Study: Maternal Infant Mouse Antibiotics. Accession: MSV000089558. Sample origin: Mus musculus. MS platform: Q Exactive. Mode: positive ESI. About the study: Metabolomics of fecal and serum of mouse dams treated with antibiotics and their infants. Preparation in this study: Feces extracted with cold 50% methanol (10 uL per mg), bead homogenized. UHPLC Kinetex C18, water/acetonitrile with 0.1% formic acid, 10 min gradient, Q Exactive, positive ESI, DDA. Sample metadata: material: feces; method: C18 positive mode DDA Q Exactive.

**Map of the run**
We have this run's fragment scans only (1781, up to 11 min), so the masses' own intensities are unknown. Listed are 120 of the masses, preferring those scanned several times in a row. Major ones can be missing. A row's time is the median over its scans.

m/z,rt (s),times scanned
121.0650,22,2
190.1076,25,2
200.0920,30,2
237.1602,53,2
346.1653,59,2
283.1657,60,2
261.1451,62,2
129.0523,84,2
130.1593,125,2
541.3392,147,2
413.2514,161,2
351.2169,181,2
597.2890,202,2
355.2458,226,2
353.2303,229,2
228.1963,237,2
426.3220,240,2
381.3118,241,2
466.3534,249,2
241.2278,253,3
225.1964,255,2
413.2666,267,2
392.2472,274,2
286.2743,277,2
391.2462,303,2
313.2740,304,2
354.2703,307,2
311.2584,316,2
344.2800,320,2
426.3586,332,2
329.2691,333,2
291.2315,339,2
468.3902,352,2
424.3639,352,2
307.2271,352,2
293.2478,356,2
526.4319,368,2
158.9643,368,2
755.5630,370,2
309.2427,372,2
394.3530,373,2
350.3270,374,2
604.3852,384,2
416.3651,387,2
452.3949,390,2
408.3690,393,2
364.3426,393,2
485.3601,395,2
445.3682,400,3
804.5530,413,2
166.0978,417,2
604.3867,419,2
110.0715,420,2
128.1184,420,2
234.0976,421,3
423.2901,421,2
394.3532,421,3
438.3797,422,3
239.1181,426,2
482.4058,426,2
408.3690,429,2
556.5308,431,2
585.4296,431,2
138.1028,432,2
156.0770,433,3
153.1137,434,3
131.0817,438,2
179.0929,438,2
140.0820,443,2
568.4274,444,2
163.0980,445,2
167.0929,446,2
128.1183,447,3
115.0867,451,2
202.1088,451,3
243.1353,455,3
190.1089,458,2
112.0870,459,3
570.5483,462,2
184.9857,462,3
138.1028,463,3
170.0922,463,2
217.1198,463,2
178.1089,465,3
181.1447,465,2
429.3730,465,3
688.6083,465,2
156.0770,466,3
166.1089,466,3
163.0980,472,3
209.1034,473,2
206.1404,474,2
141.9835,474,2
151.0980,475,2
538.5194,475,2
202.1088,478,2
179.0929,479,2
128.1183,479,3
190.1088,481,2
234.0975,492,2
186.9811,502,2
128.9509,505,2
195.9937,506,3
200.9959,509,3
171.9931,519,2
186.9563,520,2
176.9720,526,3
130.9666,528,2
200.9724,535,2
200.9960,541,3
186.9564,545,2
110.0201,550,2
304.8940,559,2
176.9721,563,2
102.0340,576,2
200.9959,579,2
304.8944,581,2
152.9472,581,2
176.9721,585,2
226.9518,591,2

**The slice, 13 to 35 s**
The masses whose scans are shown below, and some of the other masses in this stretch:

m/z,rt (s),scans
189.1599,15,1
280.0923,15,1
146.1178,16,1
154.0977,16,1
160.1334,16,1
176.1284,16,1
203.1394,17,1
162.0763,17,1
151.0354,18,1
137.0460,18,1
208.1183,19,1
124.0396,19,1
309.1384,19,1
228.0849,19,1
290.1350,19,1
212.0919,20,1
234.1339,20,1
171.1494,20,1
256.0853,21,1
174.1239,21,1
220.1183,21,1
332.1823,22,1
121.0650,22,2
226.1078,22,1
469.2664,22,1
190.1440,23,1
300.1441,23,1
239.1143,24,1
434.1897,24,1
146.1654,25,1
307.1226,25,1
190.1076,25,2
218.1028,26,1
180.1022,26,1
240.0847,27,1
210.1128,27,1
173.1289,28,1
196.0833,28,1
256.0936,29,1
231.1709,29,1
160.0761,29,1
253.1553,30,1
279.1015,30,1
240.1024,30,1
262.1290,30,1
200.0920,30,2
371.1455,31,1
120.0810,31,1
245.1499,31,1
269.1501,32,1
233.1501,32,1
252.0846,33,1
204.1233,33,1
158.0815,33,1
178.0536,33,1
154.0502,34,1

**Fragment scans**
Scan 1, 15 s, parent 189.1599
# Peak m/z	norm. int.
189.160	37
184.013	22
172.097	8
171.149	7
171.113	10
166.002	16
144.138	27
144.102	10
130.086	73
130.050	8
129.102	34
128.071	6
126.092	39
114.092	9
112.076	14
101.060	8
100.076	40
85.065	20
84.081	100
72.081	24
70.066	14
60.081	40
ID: Ion formula C9H21N2O2+; adduct and structure open.
Peak assignments: 189.160 C9H21N2O2+ precursor; 171.149 C9H19N2O+ loss of H2O; 144.138 C8H18NO+ loss of CH3NO; 144.102 C7H14NO2+ loss of C2H7N; 130.086 C6H12NO2+ loss of C3H9N; 129.102 C6H13N2O+ loss of C3H8O; 126.092 C7H12NO+; 114.092 C6H12NO+ loss of C3H9NO; 112.076 C6H10NO+; 101.060 C5H9O2+ loss of C4H12N2; 100.076 C5H10NO+ loss of C4H11NO; 85.065 C5H9O+; 84.081 C5H10N+; 72.081 C4H10N+; 70.066 C4H8N+; 60.081 C3H10N+

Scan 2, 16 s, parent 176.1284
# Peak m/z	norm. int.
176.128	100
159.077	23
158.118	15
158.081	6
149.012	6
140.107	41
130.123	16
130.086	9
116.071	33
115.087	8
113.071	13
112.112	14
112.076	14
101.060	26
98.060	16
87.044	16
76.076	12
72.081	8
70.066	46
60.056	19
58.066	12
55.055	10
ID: Likely formula C8H17NO3 ([M+H]+, ion C8H18NO3+).
Peak assignments: 176.128 C8H18NO3+ precursor; 158.118 C8H16NO2+ loss of H2O; 140.107 C8H14NO+ loss of 2 H2O; 130.123 C7H16NO+ loss of CH2O2; 130.086 C6H12NO2+ loss of C2H6O; 116.071 C5H10NO2+ loss of C3H8O; 112.112 C7H14N+ loss of CH2O2 + H2O; 112.076 C6H10NO+; 101.060 C5H9O2+ loss of C3H9NO; 98.060 C5H8NO+; 87.044 C4H7O2+ loss of C4H11NO; 76.076 C3H10NO+; 72.081 C4H10N+; 70.066 C4H8N+; 58.066 C3H8N+; 55.055 C4H7+
Chance of each structure for C8H17NO3 [M+H]+: 5-(2-hydroxypropylamino)pentanoic acid, CC(O)CNCCCCC(=O)O (24%); 5-(3-hydroxypropylamino)pentanoic acid, O=C(O)CCCCNCCCO (4%); none of these (72%)

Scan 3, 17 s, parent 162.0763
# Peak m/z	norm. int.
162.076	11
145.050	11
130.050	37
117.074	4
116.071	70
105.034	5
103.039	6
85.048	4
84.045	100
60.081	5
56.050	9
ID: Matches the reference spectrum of Glutamic acid gamma methyl ester. Formula C6H11NO4, ion [M+H]+, structure COC(=O)CCC(N)C(=O)O. Isomers are not excluded.
Peak assignments: 162.076 C6H12NO4+ precursor; 145.050 C6H9O4+ loss of NH3; 130.050 C5H8NO3+ loss of CH4O; 116.071 C5H10NO2+ loss of CH2O2; 103.039 C4H7O3+ loss of C2H5NO; 84.045 C4H6NO+ loss of C2H6O3; 56.050 C3H6N+

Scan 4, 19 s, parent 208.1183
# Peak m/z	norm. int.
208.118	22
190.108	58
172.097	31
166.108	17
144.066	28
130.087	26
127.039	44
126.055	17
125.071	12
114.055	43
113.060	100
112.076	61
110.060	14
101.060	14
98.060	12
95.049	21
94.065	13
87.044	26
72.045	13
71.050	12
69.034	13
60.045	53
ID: Ion formula C8H18NO5+; adduct and structure open.
Peak assignments: 208.118 C8H18NO5+ precursor; 190.108 C8H16NO4+ loss of H2O; 172.097 C8H14NO3+ loss of 2 H2O; 166.108 C6H16NO4+ loss of C2H2O; 144.066 C6H10NO3+; 130.087 C6H12NO2+ loss of C2H6O3; 127.039 C6H7O3+; 126.055 C6H8NO2+; 114.055 C5H8NO2+; 113.060 C6H9O2+; 112.076 C6H10NO+; 110.060 C6H8NO+; 101.060 C5H9O2+; 98.060 C5H8NO+; 95.049 C6H7O+; 94.065 C6H8N+; 87.044 C4H7O2+; 72.045 C3H6NO+; 71.050 C4H7O+; 69.034 C4H5O+; 60.045 C2H6NO+

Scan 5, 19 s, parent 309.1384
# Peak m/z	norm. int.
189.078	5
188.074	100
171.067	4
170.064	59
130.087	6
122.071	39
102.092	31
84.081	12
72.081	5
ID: Tentatively Cc1ncc(C[n+]2c(CCO)sc(CCO)c2C)c(N)n1 or a related isomer (C14H21N4O2S, [M]+).
Peak assignments: 188.074 C8H14NO2S+; 170.064 C8H12NOS+; 130.087 C6H12NO2+; 122.071 C6H8N3+; 102.092 C5H12NO+; 84.081 C5H10N+; 72.081 C4H10N+
Chance of each structure for C14H21N4O2S [M]+: Cc1ncc(C[n+]2c(CCO)sc(CCO)c2C)c(N)n1 (40%); Cc1ncc(C[n+]2c(C(C)O)sc(CCO)c2C)c(N)n1 (6%); none of these (54%)

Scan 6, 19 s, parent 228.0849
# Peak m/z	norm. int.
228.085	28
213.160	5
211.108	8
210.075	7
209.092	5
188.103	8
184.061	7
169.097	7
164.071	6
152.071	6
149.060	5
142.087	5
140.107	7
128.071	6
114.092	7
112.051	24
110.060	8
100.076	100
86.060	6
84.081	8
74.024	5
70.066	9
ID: Ion formula C8H15NNaO5+; adduct and structure open. This ion alone may not settle the call.
Peak assignments: 228.085 C8H15NNaO5+ precursor; 152.071 C8H10NO2+; 142.087 C7H12NO2+ loss of CH3NaO3; 128.071 C6H10NO2+; 114.092 C6H12NO+; 110.060 C6H8NO+; 100.076 C5H10NO+; 86.060 C4H8NO+; 84.081 C5H10N+; 74.024 C2H4NO2+; 70.066 C4H8N+

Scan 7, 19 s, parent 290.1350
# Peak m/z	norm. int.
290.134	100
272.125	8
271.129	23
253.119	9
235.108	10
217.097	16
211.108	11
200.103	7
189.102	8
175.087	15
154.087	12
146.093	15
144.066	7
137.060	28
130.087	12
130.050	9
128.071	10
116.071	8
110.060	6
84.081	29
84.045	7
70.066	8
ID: Ion formula probably C11H20N3O6+.
Peak assignments: 290.134 C11H20N3O6+ precursor; 272.125 C11H18N3O5+ loss of H2O; 211.108 C10H15N2O3+ loss of CH5NO3; 200.103 C8H14N3O3+ loss of C3H6O3; 175.087 C10H11N2O+; 154.087 C8H12NO2+; 146.093 C5H12N3O2+; 144.066 C6H10NO3+; 137.060 C8H9O2+; 130.087 C6H12NO2+; 130.050 C5H8NO3+; 128.071 C6H10NO2+; 116.071 C5H10NO2+; 110.060 C6H8NO+; 84.081 C5H10N+; 84.045 C4H6NO+; 70.066 C4H8N+

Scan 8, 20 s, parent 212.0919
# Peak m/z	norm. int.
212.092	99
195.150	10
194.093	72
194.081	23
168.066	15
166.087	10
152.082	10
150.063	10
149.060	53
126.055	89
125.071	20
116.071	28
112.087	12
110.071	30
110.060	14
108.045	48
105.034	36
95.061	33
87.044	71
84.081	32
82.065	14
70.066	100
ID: Ion formula C10H14NO4+; adduct and structure open.
Peak assignments: 212.092 C10H14NO4+ precursor; 194.081 C10H12NO3+ loss of H2O; 168.066 C8H10NO3+ loss of C2H4O; 166.087 C9H12NO2+ loss of CH2O2; 149.060 C9H9O2+ loss of CH5NO2; 126.055 C6H8NO2+ loss of C4H6O2; 116.071 C5H10NO2+ loss of C5H4O2; 110.060 C6H8NO+; 108.045 C6H6NO+; 105.034 C7H5O+; 87.044 C4H7O2+; 84.081 C5H10N+; 82.065 C5H8N+; 70.066 C4H8N+

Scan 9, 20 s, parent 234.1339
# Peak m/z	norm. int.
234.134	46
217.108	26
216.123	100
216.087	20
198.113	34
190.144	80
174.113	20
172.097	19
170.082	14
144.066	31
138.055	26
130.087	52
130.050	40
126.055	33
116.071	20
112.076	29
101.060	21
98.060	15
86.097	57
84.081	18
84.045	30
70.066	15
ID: Likely formula C10H19NO5 ([M+H]+, ion C10H20NO5+).
Peak assignments: 234.134 C10H20NO5+ precursor; 217.108 C10H17O5+ loss of NH3; 216.123 C10H18NO4+ loss of H2O; 198.113 C10H16NO3+ loss of 2 H2O; 190.144 C9H20NO3+ loss of CO2; 174.113 C8H16NO3+ loss of C2H4O2; 172.097 C8H14NO3+ loss of C2H6O2; 170.082 C8H12NO3+; 144.066 C6H10NO3+ loss of C4H10O2; 138.055 C7H8NO2+; 130.087 C6H12NO2+; 130.050 C5H8NO3+; 126.055 C6H8NO2+; 116.071 C5H10NO2+; 112.076 C6H10NO+; 101.060 C5H9O2+; 98.060 C5H8NO+; 86.097 C5H12N+; 84.081 C5H10N+; 84.045 C4H6NO+; 70.066 C4H8N+

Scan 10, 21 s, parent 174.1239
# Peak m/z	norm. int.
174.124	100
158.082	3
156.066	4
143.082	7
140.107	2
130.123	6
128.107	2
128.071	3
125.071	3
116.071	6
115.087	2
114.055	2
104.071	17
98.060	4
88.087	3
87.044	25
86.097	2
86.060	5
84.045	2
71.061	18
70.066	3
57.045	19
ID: Likely formula C7H15N3O2 ([M+H]+, ion C7H16N3O2+).
Peak assignments: 174.124 C7H16N3O2+ precursor; 143.082 C6H11N2O2+ loss of CH5N; 128.071 C6H10NO2+ loss of CH6N2; 125.071 C6H9N2O+; 116.071 C5H10NO2+ loss of C2H6N2; 115.087 C5H11N2O+ loss of C2H5NO; 114.055 C5H8NO2+ loss of C2H8N2; 104.071 C4H10NO2+ loss of C3H6N2; 98.060 C5H8NO+ loss of C2H8N2O; 88.087 C3H10N3+ loss of C4H6O2; 87.044 C4H7O2+ loss of C3H9N3; 86.097 C5H12N+ loss of C2H4N2O2; 86.060 C4H8NO+ loss of C3H8N2O; 84.045 C4H6NO+ loss of C3H10N2O; 71.061 C3H7N2+; 70.066 C4H8N+; 57.045 C2H5N2+
Chance of each structure for C7H15N3O2 [M+H]+: CN=C(NC)NCCCC(=O)O (in silico) (22%); none of these (78%)

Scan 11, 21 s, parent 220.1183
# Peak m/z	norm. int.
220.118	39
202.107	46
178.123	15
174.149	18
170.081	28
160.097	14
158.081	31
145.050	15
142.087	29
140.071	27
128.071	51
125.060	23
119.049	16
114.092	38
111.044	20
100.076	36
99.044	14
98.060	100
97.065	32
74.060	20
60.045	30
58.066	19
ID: Likely formula C9H17NO5 ([M+H]+, ion C9H18NO5+). Likely class: Organooxygen compounds.
Peak assignments: 220.118 C9H18NO5+ precursor; 202.107 C9H16NO4+ loss of H2O; 170.081 C8H12NO3+; 160.097 C7H14NO3+ loss of C2H4O2; 158.081 C7H12NO3+ loss of C2H6O2; 145.050 C6H9O4+ loss of C3H9NO; 142.087 C7H12NO2+ loss of C2H6O3; 140.071 C7H10NO2+; 128.071 C6H10NO2+ loss of C3H8O3; 125.060 C7H9O2+; 119.049 C8H7O+; 114.092 C6H12NO+; 111.044 C6H7O2+; 100.076 C5H10NO+; 99.044 C5H7O2+; 98.060 C5H8NO+; 97.065 C6H9O+; 74.060 C3H8NO+; 60.045 C2H6NO+; 58.066 C3H8N+

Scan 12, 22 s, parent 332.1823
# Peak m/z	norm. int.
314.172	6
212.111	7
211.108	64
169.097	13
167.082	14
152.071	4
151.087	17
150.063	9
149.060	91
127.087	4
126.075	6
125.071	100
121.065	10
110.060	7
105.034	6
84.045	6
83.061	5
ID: Ion formula probably C14H26N3O6+. This ion alone may not settle the call.
Peak assignments: 314.172 C14H24N3O5+ loss of H2O; 211.108 C10H15N2O3+; 169.097 C8H13N2O2+; 167.082 C8H11N2O2+; 152.071 C8H10NO2+; 151.087 C8H11N2O+; 149.060 C9H9O2+; 127.087 C6H11N2O+; 125.071 C6H9N2O+; 121.065 C8H9O+; 110.060 C6H8NO+; 105.034 C7H5O+; 84.045 C4H6NO+; 83.061 C4H7N2+

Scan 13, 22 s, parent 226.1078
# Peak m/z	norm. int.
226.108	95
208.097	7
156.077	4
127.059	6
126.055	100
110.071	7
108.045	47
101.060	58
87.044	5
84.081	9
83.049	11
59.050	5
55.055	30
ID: Likely formula C11H15NO4 ([M+H]+, ion C11H16NO4+).
Peak assignments: 226.108 C11H16NO4+ precursor; 208.097 C11H14NO3+ loss of H2O; 126.055 C6H8NO2+; 108.045 C6H6NO+; 101.060 C5H9O2+; 87.044 C4H7O2+; 84.081 C5H10N+; 83.049 C5H7O+; 59.050 C3H7O+; 55.055 C4H7+
Chance of each structure for C11H15NO4 [M+H]+: 5-(3-hydroxy-2-methyl-4-oxo-1-pyridinyl)pentanoic acid, Cc1c(O)c(=O)ccn1CCCCC(=O)O (24%); none of these (76%)

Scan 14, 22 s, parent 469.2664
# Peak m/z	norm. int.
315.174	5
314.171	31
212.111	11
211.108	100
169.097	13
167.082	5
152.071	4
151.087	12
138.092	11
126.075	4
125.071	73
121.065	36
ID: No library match. Formula candidates: C22H37N4O7+, score 0.35. By mass alone: 169.097 C8H13N2O2+, 151.087 C8H11N2O+, 138.092 C8H12NO+, 125.071 C6H9N2O+, 121.065 C8H9O+.

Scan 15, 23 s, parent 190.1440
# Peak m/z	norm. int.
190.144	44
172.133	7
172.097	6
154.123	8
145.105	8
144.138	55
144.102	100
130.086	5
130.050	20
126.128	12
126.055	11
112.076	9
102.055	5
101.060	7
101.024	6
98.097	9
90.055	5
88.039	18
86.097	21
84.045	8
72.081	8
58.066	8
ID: Ion formula C9H20NO3+; adduct and structure open.
Peak assignments: 190.144 C9H20NO3+ precursor; 172.133 C9H18NO2+ loss of H2O; 154.123 C9H16NO+ loss of 2 H2O; 144.138 C8H18NO+ loss of CH2O2; 144.102 C7H14NO2+ loss of C2H6O; 130.086 C6H12NO2+ loss of C3H8O; 126.128 C8H16N+ loss of CH2O2 + H2O; 112.076 C6H10NO+; 102.055 C4H8NO2+ loss of C5H12O; 101.060 C5H9O2+ loss of C4H11NO; 101.024 C4H5O3+; 98.097 C6H12N+ loss of C3H8O3; 90.055 C3H8NO2+; 88.039 C3H6NO2+; 86.097 C5H12N+; 84.045 C4H6NO+; 72.081 C4H10N+; 58.066 C3H8N+

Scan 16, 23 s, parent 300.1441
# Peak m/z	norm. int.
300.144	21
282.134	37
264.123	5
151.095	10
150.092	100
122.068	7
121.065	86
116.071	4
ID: Likely formula C14H21NO6 ([M+H]+, ion C14H22NO6+).
Peak assignments: 300.144 C14H22NO6+ precursor; 282.134 C14H20NO5+ loss of H2O; 264.123 C14H18NO4+ loss of 2 H2O; 150.092 C9H12NO+; 121.065 C8H9O+; 116.071 C5H10NO2+
Chance of each structure for C14H21NO6 [M+H]+: OCC1OC(O)(CNCCc2ccc(O)cc2)C(O)C1O (in silico) (7%); O=C(CNCCc1ccc(O)cc1)C(O)C(O)C(O)CO (in silico) (7%); none of these (86%)

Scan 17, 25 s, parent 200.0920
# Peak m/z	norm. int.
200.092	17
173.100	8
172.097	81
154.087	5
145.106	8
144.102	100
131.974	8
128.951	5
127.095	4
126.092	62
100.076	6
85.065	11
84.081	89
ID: Ion formula C9H14NO4+; adduct and structure open.
Peak assignments: 200.092 C9H14NO4+ precursor; 172.097 C8H14NO3+ loss of CO; 154.087 C8H12NO2+ loss of CH2O2; 144.102 C7H14NO2+ loss of C2O2; 126.092 C7H12NO+ loss of C2H2O3; 100.076 C5H10NO+; 85.065 C5H9O+; 84.081 C5H10N+

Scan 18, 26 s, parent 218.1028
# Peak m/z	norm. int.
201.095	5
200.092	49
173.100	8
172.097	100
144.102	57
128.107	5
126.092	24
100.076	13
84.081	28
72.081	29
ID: Likely formula C9H15NO5 ([M+H]+, ion C9H16NO5+).
Peak assignments: 200.092 C9H14NO4+ loss of H2O; 172.097 C8H14NO3+ loss of CH2O2; 144.102 C7H14NO2+ loss of C2H2O3; 128.107 C7H14NO+ loss of C2H2O4; 126.092 C7H12NO+ loss of C2H4O4; 100.076 C5H10NO+; 84.081 C5H10N+; 72.081 C4H10N+
Chance of each structure for C9H15NO5 [M+H]+: 2-(3-carboxypropanoylamino)-3-methylbutanoic acid, CC(C)C(NC(=O)CCC(=O)O)C(=O)O (19%); 2-(2-carboxypropanoylamino)-3-methylbutanoic acid, CC(C(=O)O)C(=O)NC(C(=O)O)C(C)C (7%); none of these (74%)

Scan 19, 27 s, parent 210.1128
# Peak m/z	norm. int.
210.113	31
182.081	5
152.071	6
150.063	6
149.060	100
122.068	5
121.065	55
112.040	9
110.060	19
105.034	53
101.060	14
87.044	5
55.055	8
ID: Likely formula C11H15NO3 ([M+H]+, ion C11H16NO3+).
Peak assignments: 210.113 C11H16NO3+ precursor; 182.081 C9H12NO3+ loss of C2H4; 152.071 C8H10NO2+ loss of C3H6O; 149.060 C9H9O2+ loss of C2H7NO; 121.065 C8H9O+ loss of C3H7NO2; 112.040 C5H6NO2+ loss of C6H10O; 110.060 C6H8NO+; 105.034 C7H5O+; 101.060 C5H9O2+; 87.044 C4H7O2+; 55.055 C4H7+

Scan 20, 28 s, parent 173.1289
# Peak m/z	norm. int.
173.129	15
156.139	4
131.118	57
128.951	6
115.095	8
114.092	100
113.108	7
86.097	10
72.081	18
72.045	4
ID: Level 2: N-(4-acetamidobutyl)acetamide | C8H16N2O2 | [M+H]+ | CC(=O)NCCCCNC(C)=O.
Peak assignments: 173.129 C8H17N2O2+ precursor; 131.118 C6H15N2O+ loss of C2H2O; 114.092 C6H12NO+ (*CCCCNC(C)=O); 113.108 C6H13N2+ loss of C2H4O2; 86.097 C5H12N+ loss of C3H5NO2; 72.081 C4H10N+; 72.045 C3H6NO+

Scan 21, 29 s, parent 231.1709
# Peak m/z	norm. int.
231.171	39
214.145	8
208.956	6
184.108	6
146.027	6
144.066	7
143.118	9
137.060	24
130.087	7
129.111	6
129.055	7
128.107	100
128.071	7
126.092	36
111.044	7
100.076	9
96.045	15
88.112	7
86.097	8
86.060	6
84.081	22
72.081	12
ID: Ion formula probably C11H23N2O3+. The call may need more than this one scan.
Peak assignments: 231.171 C11H23N2O3+ precursor; 214.145 C11H20NO3+ loss of NH3; 144.066 C6H10NO3+ loss of C5H13N; 143.118 C7H15N2O+ loss of C4H8O2; 130.087 C6H12NO2+; 129.055 C6H9O3+; 128.107 C7H14NO+; 128.071 C6H10NO2+; 126.092 C7H12NO+; 111.044 C6H7O2+; 100.076 C5H10NO+; 96.045 C5H6NO+; 88.112 C5H14N+; 86.097 C5H12N+; 86.060 C4H8NO+; 84.081 C5H10N+; 72.081 C4H10N+

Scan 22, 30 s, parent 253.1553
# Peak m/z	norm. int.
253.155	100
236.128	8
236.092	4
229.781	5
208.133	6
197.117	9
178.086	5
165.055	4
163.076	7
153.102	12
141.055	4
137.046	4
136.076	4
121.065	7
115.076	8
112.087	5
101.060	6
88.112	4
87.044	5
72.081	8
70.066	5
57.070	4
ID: Ion formula probably C13H21N2O3+.
Peak assignments: 253.155 C13H21N2O3+ precursor; 236.128 C13H18NO3+ loss of NH3; 208.133 C12H18NO2+ loss of CH3NO; 197.117 C11H17O3+ loss of C2H4N2; 178.086 C10H12NO2+ loss of C3H9NO; 165.055 C9H9O3+ loss of C4H12N2; 163.076 C10H11O2+ loss of C3H10N2O; 153.102 C8H13N2O+; 141.055 C7H9O3+; 136.076 C8H10NO+; 121.065 C8H9O+; 115.076 C6H11O2+; 101.060 C5H9O2+; 88.112 C5H14N+; 87.044 C4H7O2+; 72.081 C4H10N+; 70.066 C4H8N+; 57.070 C4H9+

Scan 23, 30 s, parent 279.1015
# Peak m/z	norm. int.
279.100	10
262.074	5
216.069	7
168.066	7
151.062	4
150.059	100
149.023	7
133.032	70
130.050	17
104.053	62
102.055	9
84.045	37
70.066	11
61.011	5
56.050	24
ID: C10H18N2O5S, seen as [M+H]+. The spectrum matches gamma-Glutamylmethionine, CSCCC(NC(=O)CCC(N)C(=O)O)C(=O)O (MSI level 2).
Peak assignments: 279.100 C10H19N2O5S+ precursor; 262.074 C10H16NO5S+ loss of NH3; 216.069 C9H14NO3S+ loss of CH5NO2; 168.066 C8H10NO3+; 150.059 C5H12NO2S+ (*NC(CCSC)C(=O)O); 133.032 C5H9O2S+ (*C(CCSC)C(=O)O); 130.050 C5H8NO3+ (*C(=O)CCC(N)C(=O)O); 104.053 C4H10NS+; 102.055 C4H8NO2+ (*CCC(N)C(=O)O); 84.045 C4H6NO+; 61.011 C2H5S+; 56.050 C3H6N+

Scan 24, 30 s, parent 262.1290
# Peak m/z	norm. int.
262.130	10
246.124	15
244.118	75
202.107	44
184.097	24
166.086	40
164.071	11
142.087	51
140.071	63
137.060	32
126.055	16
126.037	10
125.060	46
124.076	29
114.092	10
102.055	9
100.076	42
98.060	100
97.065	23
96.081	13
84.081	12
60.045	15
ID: Likely formula C11H19NO6 ([M+H]+, ion C11H20NO6+).
Peak assignments: 262.130 C11H20NO6+ precursor; 244.118 C11H18NO5+ loss of H2O; 202.107 C9H16NO4+ loss of C2H4O2; 184.097 C9H14NO3+ loss of C2H6O3; 166.086 C9H12NO2+; 164.071 C9H10NO2+; 142.087 C7H12NO2+; 140.071 C7H10NO2+; 137.060 C8H9O2+; 126.055 C6H8NO2+; 125.060 C7H9O2+; 124.076 C7H10NO+; 114.092 C6H12NO+; 102.055 C4H8NO2+; 100.076 C5H10NO+; 98.060 C5H8NO+; 97.065 C6H9O+; 96.081 C6H10N+; 84.081 C5H10N+; 60.045 C2H6NO+

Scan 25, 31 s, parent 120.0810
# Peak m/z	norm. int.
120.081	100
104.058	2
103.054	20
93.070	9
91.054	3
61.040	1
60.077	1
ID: Ion formula C8H10N+; adduct and structure open.
Peak assignments: 120.081 C8H10N+ precursor; 103.054 C8H7+ loss of NH3; 93.070 C7H9+ loss of HCN; 91.054 C7H7+ loss of CH3N

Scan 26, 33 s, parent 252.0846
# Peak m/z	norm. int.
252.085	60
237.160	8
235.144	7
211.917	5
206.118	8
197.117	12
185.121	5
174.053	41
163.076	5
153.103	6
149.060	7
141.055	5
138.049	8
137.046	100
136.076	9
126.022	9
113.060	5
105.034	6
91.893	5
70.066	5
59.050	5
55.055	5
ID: Ion formula probably C10H15NNaO5+. This ion alone may not settle the call.

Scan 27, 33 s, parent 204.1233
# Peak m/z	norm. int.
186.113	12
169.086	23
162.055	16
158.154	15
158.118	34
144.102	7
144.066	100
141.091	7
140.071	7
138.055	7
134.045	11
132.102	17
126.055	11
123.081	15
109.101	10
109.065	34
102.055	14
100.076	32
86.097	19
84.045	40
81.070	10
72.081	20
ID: Ion formula C9H18NO4+; adduct and structure open.
Peak assignments: 186.113 C9H16NO3+ loss of H2O; 169.086 C9H13O3+ loss of H2O + NH3; 158.118 C8H16NO2+ loss of CH2O2; 144.102 C7H14NO2+ loss of C2H4O2; 144.066 C6H10NO3+ loss of C3H8O; 141.091 C8H13O2+ loss of CH5NO2; 140.071 C7H10NO2+; 138.055 C7H8NO2+; 134.045 C4H8NO4+ loss of C5H10; 132.102 C6H14NO2+ loss of C3H4O2; 126.055 C6H8NO2+; 123.081 C8H11O+; 109.101 C8H13+ loss of CH5NO4; 109.065 C7H9O+; 102.055 C4H8NO2+; 100.076 C5H10NO+; 86.097 C5H12N+; 84.045 C4H6NO+; 81.070 C6H9+; 72.081 C4H10N+

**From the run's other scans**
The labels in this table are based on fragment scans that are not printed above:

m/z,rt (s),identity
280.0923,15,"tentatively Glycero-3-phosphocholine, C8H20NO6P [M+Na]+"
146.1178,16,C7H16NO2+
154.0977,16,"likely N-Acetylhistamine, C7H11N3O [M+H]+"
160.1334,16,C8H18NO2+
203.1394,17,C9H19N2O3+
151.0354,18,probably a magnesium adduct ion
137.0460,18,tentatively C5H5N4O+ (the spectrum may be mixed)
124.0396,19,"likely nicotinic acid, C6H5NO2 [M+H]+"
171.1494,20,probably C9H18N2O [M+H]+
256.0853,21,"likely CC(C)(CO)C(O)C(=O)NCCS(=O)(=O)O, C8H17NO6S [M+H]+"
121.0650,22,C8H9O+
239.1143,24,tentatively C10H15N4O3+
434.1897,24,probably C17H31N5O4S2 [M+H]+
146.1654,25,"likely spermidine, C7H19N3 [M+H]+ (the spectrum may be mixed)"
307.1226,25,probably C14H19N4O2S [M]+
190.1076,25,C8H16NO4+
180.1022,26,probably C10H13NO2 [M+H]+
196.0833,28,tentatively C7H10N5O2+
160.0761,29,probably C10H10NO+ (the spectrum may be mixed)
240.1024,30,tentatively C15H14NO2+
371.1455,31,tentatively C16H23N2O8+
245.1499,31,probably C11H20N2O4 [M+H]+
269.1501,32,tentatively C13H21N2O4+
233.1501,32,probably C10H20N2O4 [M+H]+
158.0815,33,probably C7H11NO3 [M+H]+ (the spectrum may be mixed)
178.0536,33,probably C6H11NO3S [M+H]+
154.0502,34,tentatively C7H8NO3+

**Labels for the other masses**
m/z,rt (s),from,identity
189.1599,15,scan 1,C9H21N2O2+
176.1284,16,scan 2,probably C8H17NO3 [M+H]+
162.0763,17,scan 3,"putatively Glutamic acid gamma methyl ester, C6H11NO4 [M+H]+"
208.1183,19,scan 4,C8H18NO5+
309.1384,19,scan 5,"tentatively Cc1ncc(C[n+]2c(CCO)sc(CCO)c2C)c(N)n1 or an isomer, C14H21N4O2S [M]+"
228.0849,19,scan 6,probably C8H15NNaO5+
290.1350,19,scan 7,tentatively C11H20N3O6+
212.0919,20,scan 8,C10H14NO4+
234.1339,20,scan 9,probably C10H19NO5 [M+H]+
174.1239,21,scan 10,probably C7H15N3O2 [M+H]+
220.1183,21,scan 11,probably C9H17NO5 [M+H]+
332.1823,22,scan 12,tentatively C14H26N3O6+
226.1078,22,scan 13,probably C11H15NO4 [M+H]+
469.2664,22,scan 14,unassigned
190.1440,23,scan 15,C9H20NO3+
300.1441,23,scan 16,probably C14H21NO6 [M+H]+
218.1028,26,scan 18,probably C9H15NO5 [M+H]+
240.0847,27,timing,probably [M+Na]+ of the molecule that gives 218.1028 (C9H15NO5)
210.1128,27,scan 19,probably C11H15NO3 [M+H]+
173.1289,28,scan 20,"putatively N-(4-acetamidobutyl)acetamide, C8H16N2O2 [M+H]+"
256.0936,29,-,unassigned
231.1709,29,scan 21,tentatively C11H23N2O3+
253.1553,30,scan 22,tentatively C13H21N2O3+
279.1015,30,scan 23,"putatively gamma-Glutamylmethionine, C10H18N2O5S [M+H]+"
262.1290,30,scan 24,probably C11H19NO6 [M+H]+
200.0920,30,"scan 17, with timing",probably [M+H-H2O]+ of the molecule that gives 218.1028 (C9H15NO5)
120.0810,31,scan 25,C8H10N+
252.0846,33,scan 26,tentatively C10H15NNaO5+
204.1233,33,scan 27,C9H18NO4+

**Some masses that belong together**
- At 26 s, 3 masses probably come from one molecule, C9H15NO5: 218.1028 [M+H]+, 240.0847 [M+Na]+ and 200.0920 [M+H-H2O]+.